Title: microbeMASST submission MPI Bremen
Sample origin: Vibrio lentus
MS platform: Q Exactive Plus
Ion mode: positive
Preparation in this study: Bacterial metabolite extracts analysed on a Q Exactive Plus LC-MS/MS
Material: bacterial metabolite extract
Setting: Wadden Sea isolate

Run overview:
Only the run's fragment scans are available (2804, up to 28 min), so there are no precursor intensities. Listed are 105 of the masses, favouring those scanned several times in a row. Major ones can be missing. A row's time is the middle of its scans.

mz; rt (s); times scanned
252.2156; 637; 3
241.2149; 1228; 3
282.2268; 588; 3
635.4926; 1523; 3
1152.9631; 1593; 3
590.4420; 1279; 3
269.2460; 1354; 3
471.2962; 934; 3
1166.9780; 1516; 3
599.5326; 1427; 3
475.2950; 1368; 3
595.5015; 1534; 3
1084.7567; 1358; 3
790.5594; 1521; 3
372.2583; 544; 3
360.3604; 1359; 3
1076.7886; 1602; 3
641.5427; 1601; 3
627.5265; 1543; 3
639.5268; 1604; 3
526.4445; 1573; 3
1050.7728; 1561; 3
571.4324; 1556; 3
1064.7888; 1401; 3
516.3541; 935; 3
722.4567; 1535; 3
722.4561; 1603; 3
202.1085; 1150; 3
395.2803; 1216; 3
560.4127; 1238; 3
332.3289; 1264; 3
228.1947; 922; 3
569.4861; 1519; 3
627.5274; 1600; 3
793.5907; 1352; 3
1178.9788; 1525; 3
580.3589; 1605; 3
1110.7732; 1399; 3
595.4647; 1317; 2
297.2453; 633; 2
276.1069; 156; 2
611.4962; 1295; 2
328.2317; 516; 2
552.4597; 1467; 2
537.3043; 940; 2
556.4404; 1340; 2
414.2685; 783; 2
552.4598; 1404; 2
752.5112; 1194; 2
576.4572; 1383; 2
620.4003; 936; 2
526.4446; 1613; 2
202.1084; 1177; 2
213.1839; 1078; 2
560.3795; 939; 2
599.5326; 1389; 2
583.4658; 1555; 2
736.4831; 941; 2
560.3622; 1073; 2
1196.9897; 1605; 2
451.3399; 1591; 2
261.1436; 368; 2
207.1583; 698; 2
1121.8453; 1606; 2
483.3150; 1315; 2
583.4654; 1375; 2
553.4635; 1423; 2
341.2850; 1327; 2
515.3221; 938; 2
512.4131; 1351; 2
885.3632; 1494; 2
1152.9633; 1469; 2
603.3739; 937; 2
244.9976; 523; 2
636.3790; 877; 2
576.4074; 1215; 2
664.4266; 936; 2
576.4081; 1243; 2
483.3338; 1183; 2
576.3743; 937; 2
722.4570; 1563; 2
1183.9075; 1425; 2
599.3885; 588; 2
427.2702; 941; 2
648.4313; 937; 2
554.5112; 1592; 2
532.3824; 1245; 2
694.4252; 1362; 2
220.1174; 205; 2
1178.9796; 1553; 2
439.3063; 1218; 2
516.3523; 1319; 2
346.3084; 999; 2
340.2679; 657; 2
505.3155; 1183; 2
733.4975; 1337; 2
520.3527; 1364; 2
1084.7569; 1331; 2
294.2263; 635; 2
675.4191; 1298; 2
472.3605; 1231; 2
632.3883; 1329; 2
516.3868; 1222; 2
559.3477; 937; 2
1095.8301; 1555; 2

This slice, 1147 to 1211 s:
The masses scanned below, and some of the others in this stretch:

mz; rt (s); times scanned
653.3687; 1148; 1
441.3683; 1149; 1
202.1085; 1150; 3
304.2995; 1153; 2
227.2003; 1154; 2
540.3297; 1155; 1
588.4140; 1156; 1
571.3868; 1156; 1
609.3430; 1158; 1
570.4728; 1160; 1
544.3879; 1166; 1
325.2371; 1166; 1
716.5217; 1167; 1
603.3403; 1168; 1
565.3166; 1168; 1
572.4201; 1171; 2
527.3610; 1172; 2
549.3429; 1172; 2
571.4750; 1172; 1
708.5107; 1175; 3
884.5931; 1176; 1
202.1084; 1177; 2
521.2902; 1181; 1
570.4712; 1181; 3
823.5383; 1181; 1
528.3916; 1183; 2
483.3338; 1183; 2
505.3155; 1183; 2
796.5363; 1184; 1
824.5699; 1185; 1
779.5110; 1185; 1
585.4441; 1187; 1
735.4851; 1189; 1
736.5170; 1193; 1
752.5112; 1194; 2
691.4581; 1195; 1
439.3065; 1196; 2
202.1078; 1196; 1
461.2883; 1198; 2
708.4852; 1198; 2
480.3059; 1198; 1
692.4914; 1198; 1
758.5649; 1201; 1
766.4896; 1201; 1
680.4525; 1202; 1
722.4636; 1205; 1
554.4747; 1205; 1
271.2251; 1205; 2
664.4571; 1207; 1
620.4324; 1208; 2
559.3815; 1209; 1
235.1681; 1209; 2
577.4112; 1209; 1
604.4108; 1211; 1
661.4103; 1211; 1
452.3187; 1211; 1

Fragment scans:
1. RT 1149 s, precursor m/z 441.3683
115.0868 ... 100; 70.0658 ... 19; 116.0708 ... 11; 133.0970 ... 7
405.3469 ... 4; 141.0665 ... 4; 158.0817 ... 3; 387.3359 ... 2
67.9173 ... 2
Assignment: C25H49N2O4+; most likely C25H48N2O4 as [M+H]+. No structure assigned.
Peak formulas, by exact mass:
70.0658 C4H8N+
115.0868 C5H11N2O+
116.0708 C5H10NO2+
133.0970 C5H13N2O2+

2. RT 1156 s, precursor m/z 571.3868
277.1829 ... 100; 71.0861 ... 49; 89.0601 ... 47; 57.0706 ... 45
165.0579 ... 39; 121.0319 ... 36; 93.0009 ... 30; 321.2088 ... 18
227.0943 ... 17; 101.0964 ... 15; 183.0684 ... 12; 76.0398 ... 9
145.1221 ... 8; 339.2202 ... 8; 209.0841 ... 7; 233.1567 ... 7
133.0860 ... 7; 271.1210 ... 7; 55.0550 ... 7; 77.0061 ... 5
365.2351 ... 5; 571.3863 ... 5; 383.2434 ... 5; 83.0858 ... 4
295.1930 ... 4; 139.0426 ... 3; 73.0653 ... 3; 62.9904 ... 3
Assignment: Ion formula probably C28H59O9S+. This ion alone may not settle the call.
Peak formulas, by exact mass:
55.0550 C4H7+
57.0706 C4H9+
71.0861 C5H11+
77.0061 C2H5OS+
83.0858 C6H11+
89.0601 C4H9O2+
93.0009 C2H5O2S+
101.0964 C6H13O+
121.0319 C4H9O2S+
133.0860 C6H13O3+
145.1221 C8H17O2+
165.0579 C6H13O3S+
183.0684 C6H15O4S+
209.0841 C8H17O4S+
227.0943 C8H19O5S+
233.1567 C12H25O2S+
271.1210 C10H23O6S+
277.1829 C14H29O3S+
321.2088 C16H33O4S+
339.2202 C16H35O5S+
365.2351 C18H37O5S+
571.3863 C28H59O9S+ (precursor)

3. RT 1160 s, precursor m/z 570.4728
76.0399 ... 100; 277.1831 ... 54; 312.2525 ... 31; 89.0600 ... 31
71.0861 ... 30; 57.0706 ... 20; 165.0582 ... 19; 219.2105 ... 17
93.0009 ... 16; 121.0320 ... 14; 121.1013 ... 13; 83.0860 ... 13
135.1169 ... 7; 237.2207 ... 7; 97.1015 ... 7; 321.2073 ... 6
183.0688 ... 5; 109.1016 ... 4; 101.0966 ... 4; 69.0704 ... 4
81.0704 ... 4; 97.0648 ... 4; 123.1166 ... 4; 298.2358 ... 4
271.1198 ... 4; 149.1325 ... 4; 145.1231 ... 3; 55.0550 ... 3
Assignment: By mass alone: 135.1169 C10H15+, 121.1013 C9H13+, 97.1015 C7H13+, 89.0600 C4H9O2+, 83.0860 C6H11+. Commonly read as 89.0600 (polyethylene glycol unit), though other structures fit.

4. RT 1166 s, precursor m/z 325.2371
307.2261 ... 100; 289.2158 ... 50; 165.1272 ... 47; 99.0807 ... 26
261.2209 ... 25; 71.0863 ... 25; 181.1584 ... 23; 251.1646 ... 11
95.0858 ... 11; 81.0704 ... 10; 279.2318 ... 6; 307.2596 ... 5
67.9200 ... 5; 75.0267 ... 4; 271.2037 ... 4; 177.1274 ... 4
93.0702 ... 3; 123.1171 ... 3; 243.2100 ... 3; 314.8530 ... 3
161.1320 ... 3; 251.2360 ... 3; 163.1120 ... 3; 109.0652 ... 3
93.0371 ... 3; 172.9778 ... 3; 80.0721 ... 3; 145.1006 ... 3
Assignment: C19H33O4+; most likely C19H32O4 as [M+H]+. No structure assigned.
Peak formulas, by exact mass:
71.0863 C5H11+
81.0704 C6H9+
95.0858 C7H11+
99.0807 C6H11O+
165.1272 C11H17O+ (loss of C8H16O3)
181.1584 C12H21O+ (loss of C7H12O3)
251.1646 C15H23O3+ (loss of C4H10O)
261.2209 C18H29O+ (loss of CH2O2 + H2O)
279.2318 C18H31O2+ (loss of CH2O2)
289.2158 C19H29O2+ (loss of 2 H2O)
307.2261 C19H31O3+ (loss of H2O)

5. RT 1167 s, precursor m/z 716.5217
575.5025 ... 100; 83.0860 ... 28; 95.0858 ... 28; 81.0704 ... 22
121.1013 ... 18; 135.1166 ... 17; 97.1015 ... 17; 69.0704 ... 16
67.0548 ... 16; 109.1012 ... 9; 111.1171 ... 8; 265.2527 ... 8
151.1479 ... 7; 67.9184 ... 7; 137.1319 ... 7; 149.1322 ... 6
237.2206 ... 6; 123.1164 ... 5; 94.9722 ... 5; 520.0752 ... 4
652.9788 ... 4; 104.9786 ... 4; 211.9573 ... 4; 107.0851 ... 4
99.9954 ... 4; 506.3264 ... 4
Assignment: phosphatidylethanolamine; PE 34:2; C39H74NO8P; [M+H]+. Sum composition; the individual chains are not resolved.
Peak formulas, by exact mass:
67.0548 C5H7+
69.0704 C5H9+
81.0704 C6H9+
83.0860 C6H11+
95.0858 C7H11+
97.1015 C7H13+
109.1012 C8H13+
111.1171 C8H15+
121.1013 C9H13+
123.1164 C9H15+
135.1166 C10H15+
137.1319 C10H17+
149.1322 C11H17+
151.1479 C11H19+
237.2206 C16H29O+
265.2527 C18H33O+
575.5025 C37H67O4+ (loss of C2H8NO4P)

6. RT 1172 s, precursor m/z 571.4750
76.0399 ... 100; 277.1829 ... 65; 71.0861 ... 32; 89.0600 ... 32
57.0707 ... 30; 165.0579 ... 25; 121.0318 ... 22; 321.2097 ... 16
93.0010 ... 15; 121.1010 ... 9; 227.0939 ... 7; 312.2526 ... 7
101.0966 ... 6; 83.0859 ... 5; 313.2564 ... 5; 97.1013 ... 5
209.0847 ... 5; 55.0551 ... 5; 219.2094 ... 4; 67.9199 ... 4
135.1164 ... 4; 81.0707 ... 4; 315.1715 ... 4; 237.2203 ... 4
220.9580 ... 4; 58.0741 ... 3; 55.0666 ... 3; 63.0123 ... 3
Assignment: By mass alone: 121.1010 C9H13+, 101.0966 C6H13O+, 89.0600 C4H9O2+, 83.0859 C6H11+. Commonly read as 89.0600 (polyethylene glycol unit), though other structures fit.

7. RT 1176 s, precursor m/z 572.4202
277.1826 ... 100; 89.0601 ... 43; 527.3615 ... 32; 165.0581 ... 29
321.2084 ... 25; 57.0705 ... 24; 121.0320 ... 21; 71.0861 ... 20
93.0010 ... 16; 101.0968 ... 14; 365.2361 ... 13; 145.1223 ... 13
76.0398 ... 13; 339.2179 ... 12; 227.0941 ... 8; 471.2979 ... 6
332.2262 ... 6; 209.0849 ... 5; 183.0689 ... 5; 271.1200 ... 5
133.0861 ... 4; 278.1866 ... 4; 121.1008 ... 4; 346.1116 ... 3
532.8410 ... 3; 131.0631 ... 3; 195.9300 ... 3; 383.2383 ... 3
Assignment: By mass alone: 145.1223 C8H17O2+, 89.0601 C4H9O2+, 76.0398 C2H6NO2+, 71.0861 C5H11+. Commonly read as 89.0601 (polyethylene glycol unit), though other structures fit.

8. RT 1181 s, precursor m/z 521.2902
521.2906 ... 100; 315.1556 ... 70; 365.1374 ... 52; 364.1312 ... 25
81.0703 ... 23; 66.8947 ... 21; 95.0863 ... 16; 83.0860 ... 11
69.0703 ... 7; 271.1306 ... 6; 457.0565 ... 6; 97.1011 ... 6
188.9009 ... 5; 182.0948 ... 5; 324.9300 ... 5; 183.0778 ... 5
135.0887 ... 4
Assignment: Ion formula probably C24H50KO7S+. This ion alone may not settle the call.
Peak formulas, by exact mass:
69.0703 C5H9+
81.0703 C6H9+
83.0860 C6H11+
95.0863 C7H11+
97.1011 C7H13+
183.0778 C8H16KO2+
271.1306 C12H24KO4+
315.1556 C14H28KO5+
521.2906 C24H50KO7S+ (precursor)

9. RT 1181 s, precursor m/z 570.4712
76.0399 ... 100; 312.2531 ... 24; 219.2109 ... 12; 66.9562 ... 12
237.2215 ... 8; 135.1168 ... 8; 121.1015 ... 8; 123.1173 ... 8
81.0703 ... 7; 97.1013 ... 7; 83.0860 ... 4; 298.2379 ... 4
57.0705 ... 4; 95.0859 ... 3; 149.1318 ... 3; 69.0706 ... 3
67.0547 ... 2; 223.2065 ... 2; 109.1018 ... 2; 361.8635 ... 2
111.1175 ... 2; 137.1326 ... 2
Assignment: C33H64NO6+; most likely C33H63NO6 as [M+H]+. No structure assigned. Likely class: Carboxylic acids and derivatives.
Peak formulas, by exact mass:
76.0399 C2H6NO2+
81.0703 C6H9+
83.0860 C6H11+
97.1013 C7H13+
121.1015 C9H13+
123.1173 C9H15+
135.1168 C10H15+
219.2109 C16H27+
237.2215 C16H29O+
312.2531 C18H34NO3+

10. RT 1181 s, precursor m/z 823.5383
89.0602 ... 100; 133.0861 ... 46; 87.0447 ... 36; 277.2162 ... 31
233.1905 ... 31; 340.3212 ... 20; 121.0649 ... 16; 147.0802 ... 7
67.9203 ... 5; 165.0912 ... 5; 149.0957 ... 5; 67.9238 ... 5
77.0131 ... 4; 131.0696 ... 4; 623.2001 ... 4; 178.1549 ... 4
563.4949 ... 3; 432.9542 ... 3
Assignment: C42H79O15+; most likely C42H78O15 as [M+H]+. No structure assigned.
Structure candidates for C42H78O15 [M+H]+, most likely first:
Triton X-100.14, CC(C)(C)CC(C)(C)c1ccc(OCCOCCOCCOCCOCCOCCOCCOCCOCCOCCOCCOCCOCCOCCO)cc1, p=0.33
CCCCCCCCc1ccc(OCCOCCOCCOCCOCCOCCOCCOCCOCCOCCOCCOCCOCCOCCO)cc1, p=0.27
none of these, p=0.40
Peak formulas, by exact mass:
87.0447 C4H7O2+
89.0602 C4H9O2+
121.0649 C8H9O+
133.0861 C6H13O3+
147.0802 C10H11O+
149.0957 C10H13O+
165.0912 C10H13O2+
233.1905 C16H25O+
277.2162 C18H29O2+

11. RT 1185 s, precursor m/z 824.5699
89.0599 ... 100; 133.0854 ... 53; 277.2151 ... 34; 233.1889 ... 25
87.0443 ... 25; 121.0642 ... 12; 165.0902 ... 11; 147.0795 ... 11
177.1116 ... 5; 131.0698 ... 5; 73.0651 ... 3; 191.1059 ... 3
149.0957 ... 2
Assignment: C42H82NO14+; most likely C42H78O14 as [M+NH4]+. No structure assigned.
Peak formulas, by exact mass:
87.0443 C4H7O2+
89.0599 C4H9O2+
121.0642 C8H9O+
131.0698 C6H11O3+
133.0854 C6H13O3+
147.0795 C10H11O+
165.0902 C10H13O2+
177.1116 C8H17O4+
233.1889 C16H25O+
277.2151 C18H29O2+

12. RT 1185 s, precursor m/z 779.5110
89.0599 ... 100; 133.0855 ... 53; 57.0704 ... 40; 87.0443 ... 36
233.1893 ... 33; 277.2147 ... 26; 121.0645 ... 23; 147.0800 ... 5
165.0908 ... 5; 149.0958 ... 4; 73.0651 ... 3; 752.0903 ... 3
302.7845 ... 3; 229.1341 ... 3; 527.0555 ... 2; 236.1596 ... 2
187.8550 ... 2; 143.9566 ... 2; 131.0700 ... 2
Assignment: Tentatively Triton X-100.13, CC(C)(C)CC(C)(C)c1ccc(OCCOCCOCCOCCOCCOCCOCCOCCOCCOCCOCCOCCOCCO)cc1 (C40H74O14, [M+H]+). Likely class: Benzene and substituted derivatives.
Structure candidates for C40H74O14 [M+H]+, most likely first:
Triton X-100.13, CC(C)(C)CC(C)(C)c1ccc(OCCOCCOCCOCCOCCOCCOCCOCCOCCOCCOCCOCCOCCO)cc1, p=0.54
CCCCCCCCc1ccc(OCCOCCOCCOCCOCCOCCOCCOCCOCCOCCOCCOCCOCCO)cc1, p=0.05
none of these, p=0.41
Peak formulas, by exact mass:
57.0704 C4H9+
87.0443 C4H7O2+
89.0599 C4H9O2+
121.0645 C8H9O+
133.0855 C6H13O3+
147.0800 C10H11O+
149.0958 C10H13O+
165.0908 C10H13O2+
233.1893 C16H25O+

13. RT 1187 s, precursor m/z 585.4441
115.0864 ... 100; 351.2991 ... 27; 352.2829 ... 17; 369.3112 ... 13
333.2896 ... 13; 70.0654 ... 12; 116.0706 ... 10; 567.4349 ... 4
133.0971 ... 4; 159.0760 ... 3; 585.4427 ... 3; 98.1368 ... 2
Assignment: C32H61N2O7+; most likely C32H60N2O7 as [M+H]+. No structure assigned.
Peak formulas, by exact mass:
70.0654 C4H8N+
115.0864 C5H11N2O+
116.0706 C5H10NO2+
333.2896 C21H37N2O+
351.2991 C21H39N2O2+
352.2829 C21H38NO3+
369.3112 C21H41N2O3+
585.4427 C32H61N2O7+ (precursor)

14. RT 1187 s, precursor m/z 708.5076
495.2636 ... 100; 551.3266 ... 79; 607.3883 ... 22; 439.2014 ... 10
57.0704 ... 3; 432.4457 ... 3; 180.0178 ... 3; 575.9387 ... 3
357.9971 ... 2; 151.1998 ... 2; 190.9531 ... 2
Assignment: Ranked ion formulas (unconfirmed): C37H76NO7P2+, score 0.10.

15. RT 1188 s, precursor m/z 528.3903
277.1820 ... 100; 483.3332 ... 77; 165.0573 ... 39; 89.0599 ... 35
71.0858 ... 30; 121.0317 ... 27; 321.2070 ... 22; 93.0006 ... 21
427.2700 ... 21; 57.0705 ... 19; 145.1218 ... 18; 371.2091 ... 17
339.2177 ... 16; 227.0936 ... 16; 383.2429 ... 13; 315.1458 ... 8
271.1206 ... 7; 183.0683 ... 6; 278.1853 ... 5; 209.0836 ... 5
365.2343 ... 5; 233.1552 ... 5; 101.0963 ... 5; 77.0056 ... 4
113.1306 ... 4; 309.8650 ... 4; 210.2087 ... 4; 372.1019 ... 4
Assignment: Losses from the precursor: C2H7N to 483.3332. By mass alone: 145.1218 C8H17O2+, 89.0599 C4H9O2+, 71.0858 C5H11+. Commonly read as 89.0599 (polyethylene glycol unit), though other structures fit.

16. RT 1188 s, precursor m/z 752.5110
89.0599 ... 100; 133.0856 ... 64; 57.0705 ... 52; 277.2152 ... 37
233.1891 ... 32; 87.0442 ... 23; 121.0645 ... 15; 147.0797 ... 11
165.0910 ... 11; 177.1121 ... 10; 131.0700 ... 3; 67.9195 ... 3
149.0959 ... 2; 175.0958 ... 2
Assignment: Likely CC(C)(C)CC(C)(C)c1ccc(OCCOCCOCCOCCOCCOCCOCCOCCOCCOCCOCCOCCO)cc1 (C38H70O13, [M+NH4]+). Likely class: Benzene and substituted derivatives.
Structure candidates for C38H70O13 [M+NH4]+, most likely first:
CC(C)(C)CC(C)(C)c1ccc(OCCOCCOCCOCCOCCOCCOCCOCCOCCOCCOCCOCCO)cc1, p=0.75
CCCCCCCCc1ccc(OCCOCCOCCOCCOCCOCCOCCOCCOCCOCCOCCOCCO)cc1, p=0.04
none of these, p=0.21
Peak formulas, by exact mass:
57.0705 C4H9+
87.0442 C4H7O2+
89.0599 C4H9O2+
121.0645 C8H9O+
133.0856 C6H13O3+
147.0797 C10H11O+
165.0910 C10H13O2+
177.1121 C8H17O4+
233.1891 C16H25O+
277.2152 C18H29O2+

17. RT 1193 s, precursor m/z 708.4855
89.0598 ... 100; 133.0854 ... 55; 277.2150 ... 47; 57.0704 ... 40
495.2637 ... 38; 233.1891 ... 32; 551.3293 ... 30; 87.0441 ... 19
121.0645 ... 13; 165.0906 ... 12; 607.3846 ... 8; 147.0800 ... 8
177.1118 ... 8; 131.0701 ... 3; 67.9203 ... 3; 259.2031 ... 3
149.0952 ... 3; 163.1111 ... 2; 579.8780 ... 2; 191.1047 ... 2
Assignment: Ion formula C36H70NO12+; adduct and structure open.
Peak formulas, by exact mass:
57.0704 C4H9+
87.0441 C4H7O2+
89.0598 C4H9O2+
121.0645 C8H9O+
133.0854 C6H13O3+
147.0800 C10H11O+
165.0906 C10H13O2+
177.1118 C8H17O4+
233.1891 C16H25O+
277.2150 C18H29O2+

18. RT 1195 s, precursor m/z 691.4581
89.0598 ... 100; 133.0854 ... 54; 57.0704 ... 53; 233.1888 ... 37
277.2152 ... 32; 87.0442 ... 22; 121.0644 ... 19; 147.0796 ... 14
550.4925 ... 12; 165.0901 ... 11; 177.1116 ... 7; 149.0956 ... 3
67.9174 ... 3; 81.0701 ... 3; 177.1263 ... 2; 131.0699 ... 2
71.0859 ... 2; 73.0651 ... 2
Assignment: Tentatively Octoxynol-11, CC(C)(C)CC(C)(C)c1ccc(OCCOCCOCCOCCOCCOCCOCCOCCOCCOCCOCCO)cc1 (C36H66O12, [M+H]+).
Structure candidates for C36H66O12 [M+H]+, most likely first:
Octoxynol-11, CC(C)(C)CC(C)(C)c1ccc(OCCOCCOCCOCCOCCOCCOCCOCCOCCOCCOCCO)cc1, p=0.53
CCCCCCCCc1ccc(OCCOCCOCCOCCOCCOCCOCCOCCOCCOCCOCCO)cc1, p=0.05
none of these, p=0.42
Peak formulas, by exact mass:
57.0704 C4H9+
87.0442 C4H7O2+
89.0598 C4H9O2+
121.0644 C8H9O+
133.0854 C6H13O3+
147.0796 C10H11O+
165.0901 C10H13O2+
177.1116 C8H17O4+
233.1888 C16H25O+
277.2152 C18H29O2+

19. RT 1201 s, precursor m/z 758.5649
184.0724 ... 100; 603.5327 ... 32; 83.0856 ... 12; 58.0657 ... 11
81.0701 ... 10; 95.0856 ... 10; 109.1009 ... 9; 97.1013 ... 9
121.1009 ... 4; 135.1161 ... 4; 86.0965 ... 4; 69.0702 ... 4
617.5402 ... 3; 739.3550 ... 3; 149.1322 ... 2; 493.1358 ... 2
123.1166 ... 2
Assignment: Fragments are those of a phosphatidylcholine. Mass fits PC 34:2, C42H80NO8P, as [M+H]+.
Peak formulas, by exact mass:
58.0657 C3H8N+
81.0701 C6H9+
83.0856 C6H11+
95.0856 C7H11+
97.1013 C7H13+
109.1009 C8H13+
121.1009 C9H13+
135.1161 C10H15+
184.0724 C5H15NO4P+
603.5327 C39H71O4+ (loss of C3H10NO4P)

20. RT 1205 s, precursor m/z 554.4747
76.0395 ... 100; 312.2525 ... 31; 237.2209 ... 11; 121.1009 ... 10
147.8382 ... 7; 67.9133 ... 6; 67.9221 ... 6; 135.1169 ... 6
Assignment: Ion formula C33H64NO5+; adduct and structure open. Likely class: Carboxylic acids and derivatives.
Peak formulas, by exact mass:
76.0395 C2H6NO2+
121.1009 C9H13+
135.1169 C10H15+
237.2209 C16H29O+
312.2525 C18H34NO3+

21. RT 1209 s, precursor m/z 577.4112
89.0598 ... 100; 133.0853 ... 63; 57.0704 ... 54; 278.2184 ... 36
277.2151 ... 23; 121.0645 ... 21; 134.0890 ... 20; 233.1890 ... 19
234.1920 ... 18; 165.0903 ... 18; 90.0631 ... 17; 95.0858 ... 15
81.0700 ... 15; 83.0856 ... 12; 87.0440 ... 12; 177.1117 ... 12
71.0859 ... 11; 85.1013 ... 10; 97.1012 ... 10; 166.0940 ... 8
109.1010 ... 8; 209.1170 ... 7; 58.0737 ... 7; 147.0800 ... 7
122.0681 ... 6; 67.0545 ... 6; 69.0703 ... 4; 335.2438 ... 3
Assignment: C30H58NO9+; most likely C30H54O9 as [M+NH4]+. No structure assigned. What was isolated is the M+1 isotope of that ion.

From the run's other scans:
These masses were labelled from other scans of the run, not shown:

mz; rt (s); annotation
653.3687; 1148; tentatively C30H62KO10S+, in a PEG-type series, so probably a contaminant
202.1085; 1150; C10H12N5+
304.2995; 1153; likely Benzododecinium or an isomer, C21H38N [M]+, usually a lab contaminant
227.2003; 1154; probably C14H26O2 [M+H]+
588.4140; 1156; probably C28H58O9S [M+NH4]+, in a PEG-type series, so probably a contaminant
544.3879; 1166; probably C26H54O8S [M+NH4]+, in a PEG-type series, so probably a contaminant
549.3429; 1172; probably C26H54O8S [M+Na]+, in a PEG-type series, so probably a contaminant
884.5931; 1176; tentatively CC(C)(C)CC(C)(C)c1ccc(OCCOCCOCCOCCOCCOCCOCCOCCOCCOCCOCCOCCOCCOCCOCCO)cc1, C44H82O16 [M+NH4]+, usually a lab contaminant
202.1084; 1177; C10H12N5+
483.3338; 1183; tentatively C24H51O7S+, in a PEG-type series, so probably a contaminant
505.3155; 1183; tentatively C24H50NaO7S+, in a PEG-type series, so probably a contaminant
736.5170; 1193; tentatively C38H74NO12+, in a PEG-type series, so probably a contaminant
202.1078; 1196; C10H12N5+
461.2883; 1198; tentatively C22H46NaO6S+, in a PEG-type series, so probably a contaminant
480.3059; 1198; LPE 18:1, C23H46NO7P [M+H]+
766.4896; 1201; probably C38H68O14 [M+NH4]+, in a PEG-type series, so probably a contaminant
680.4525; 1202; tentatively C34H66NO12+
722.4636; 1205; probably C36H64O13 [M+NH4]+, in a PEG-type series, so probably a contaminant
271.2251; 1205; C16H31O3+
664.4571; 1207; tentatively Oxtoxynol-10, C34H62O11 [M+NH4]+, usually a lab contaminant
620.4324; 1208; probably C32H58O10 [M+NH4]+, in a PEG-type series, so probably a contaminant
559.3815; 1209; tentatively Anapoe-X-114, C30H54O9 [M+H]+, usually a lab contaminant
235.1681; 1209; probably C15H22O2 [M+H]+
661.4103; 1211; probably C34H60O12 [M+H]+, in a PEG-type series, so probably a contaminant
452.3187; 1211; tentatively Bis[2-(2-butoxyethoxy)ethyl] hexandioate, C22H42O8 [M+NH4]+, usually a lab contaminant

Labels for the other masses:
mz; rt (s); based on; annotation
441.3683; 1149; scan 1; probably C25H48N2O4 [M+H]+
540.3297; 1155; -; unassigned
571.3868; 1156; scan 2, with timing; probably [M+H]+ of the molecule that gives 588.4140 (C28H58O9S), in a PEG-type series, so probably a contaminant
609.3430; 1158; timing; probably [M+K]+ of the molecule that gives 588.4140 (C28H58O9S), in a PEG-type series, so probably a contaminant
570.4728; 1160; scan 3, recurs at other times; unassigned (perhaps background, or a peak's tail)
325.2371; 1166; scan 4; probably C19H32O4 [M+H]+
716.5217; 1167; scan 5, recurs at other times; PE 34:2, C39H74NO8P [M+H]+ (perhaps background, or a peak's tail)
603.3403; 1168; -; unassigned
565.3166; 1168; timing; probably [M+K]+ of the molecule that gives 544.3879 (C26H54O8S), in a PEG-type series, so probably a contaminant
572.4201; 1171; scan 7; unassigned
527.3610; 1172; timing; probably [M+H]+ of the molecule that gives 549.3429 (C26H54O8S), in a PEG-type series, so probably a contaminant
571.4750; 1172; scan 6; unassigned
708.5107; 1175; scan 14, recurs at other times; unassigned (perhaps background, or a peak's tail)
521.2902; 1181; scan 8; tentatively C24H50KO7S+, in a PEG-type series, so probably a contaminant
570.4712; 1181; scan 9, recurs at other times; probably C33H63NO6 [M+H]+ (perhaps background, or a peak's tail)
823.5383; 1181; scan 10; probably C42H78O15 [M+H]+, in a PEG-type series, so probably a contaminant
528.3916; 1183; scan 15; unassigned
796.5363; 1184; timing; probably [M+NH4]+ of the molecule that gives 779.5110 (tentatively Triton X-100.13), usually a lab contaminant
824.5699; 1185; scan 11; probably C42H78O14 [M+NH4]+, in a PEG-type series, so probably a contaminant
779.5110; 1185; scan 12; tentatively Triton X-100.13, C40H74O14 [M+H]+, usually a lab contaminant
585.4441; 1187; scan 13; probably C32H60N2O7 [M+H]+
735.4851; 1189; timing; probably [M+H]+ of the molecule that gives 752.5112 (C38H70O13), usually a lab contaminant
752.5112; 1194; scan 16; likely CC(C)(C)CC(C)(C)c1ccc(OCCOCCOCCOCCOCCOCCOCCOCCOCCOCCOCCOCCO)cc1, C38H70O13 [M+NH4]+, usually a lab contaminant
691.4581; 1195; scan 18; tentatively Octoxynol-11, C36H66O12 [M+H]+, usually a lab contaminant
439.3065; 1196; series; likely a PEG-type polymer or detergent, one of a series with steps of C2H4O
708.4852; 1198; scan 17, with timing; probably [M+NH4]+ of the molecule that gives 691.4581 (tentatively Octoxynol-11), usually a lab contaminant
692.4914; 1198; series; likely a PEG-type polymer or detergent, one of a series with steps of C2H4O
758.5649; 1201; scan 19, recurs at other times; PC 34:2, C42H80NO8P [M+H]+ (perhaps background, or a peak's tail)
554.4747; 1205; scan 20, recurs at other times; C33H64NO5+ (perhaps background, or a peak's tail)
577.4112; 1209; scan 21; perhaps an isotope peak of C30H58NO9+
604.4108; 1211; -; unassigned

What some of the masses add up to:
- At 1156 s, 3 masses probably come from one molecule, C28H58O9S, in a PEG-type series, so probably a contaminant: 588.4140 [M+NH4]+, 571.3868 [M+H]+ and 609.3430 [M+K]+.
- At 1166 s, 2 masses probably come from one molecule, C26H54O8S, in a PEG-type series, so probably a contaminant: 544.3879 [M+NH4]+ and 565.3166 [M+K]+.
- At 1172 s, 2 masses probably come from one molecule, C26H54O8S, in a PEG-type series, so probably a contaminant: 549.3429 [M+Na]+ and 527.3610 [M+H]+.
- At 1185 s, 2 masses probably come from one molecule, tentatively Triton X-100.13 (C40H74O14), usually a lab contaminant: 779.5110 [M+H]+ and 796.5363 [M+NH4]+.
- At 1194 s, 2 masses probably come from one molecule, likely CC(C)(C)CC(C)(C)c1ccc(OCCOCCOCCOCCOCCOCCOCCOCCOCCOCCOCCOCCO)cc1 (C38H70O13), usually a lab contaminant: 752.5112 [M+NH4]+ and 735.4851 [M+H]+.
- At 1195 s, 2 masses probably come from one molecule, tentatively Octoxynol-11 (C36H66O12), usually a lab contaminant: 691.4581 [M+H]+ and 708.4852 [M+NH4]+.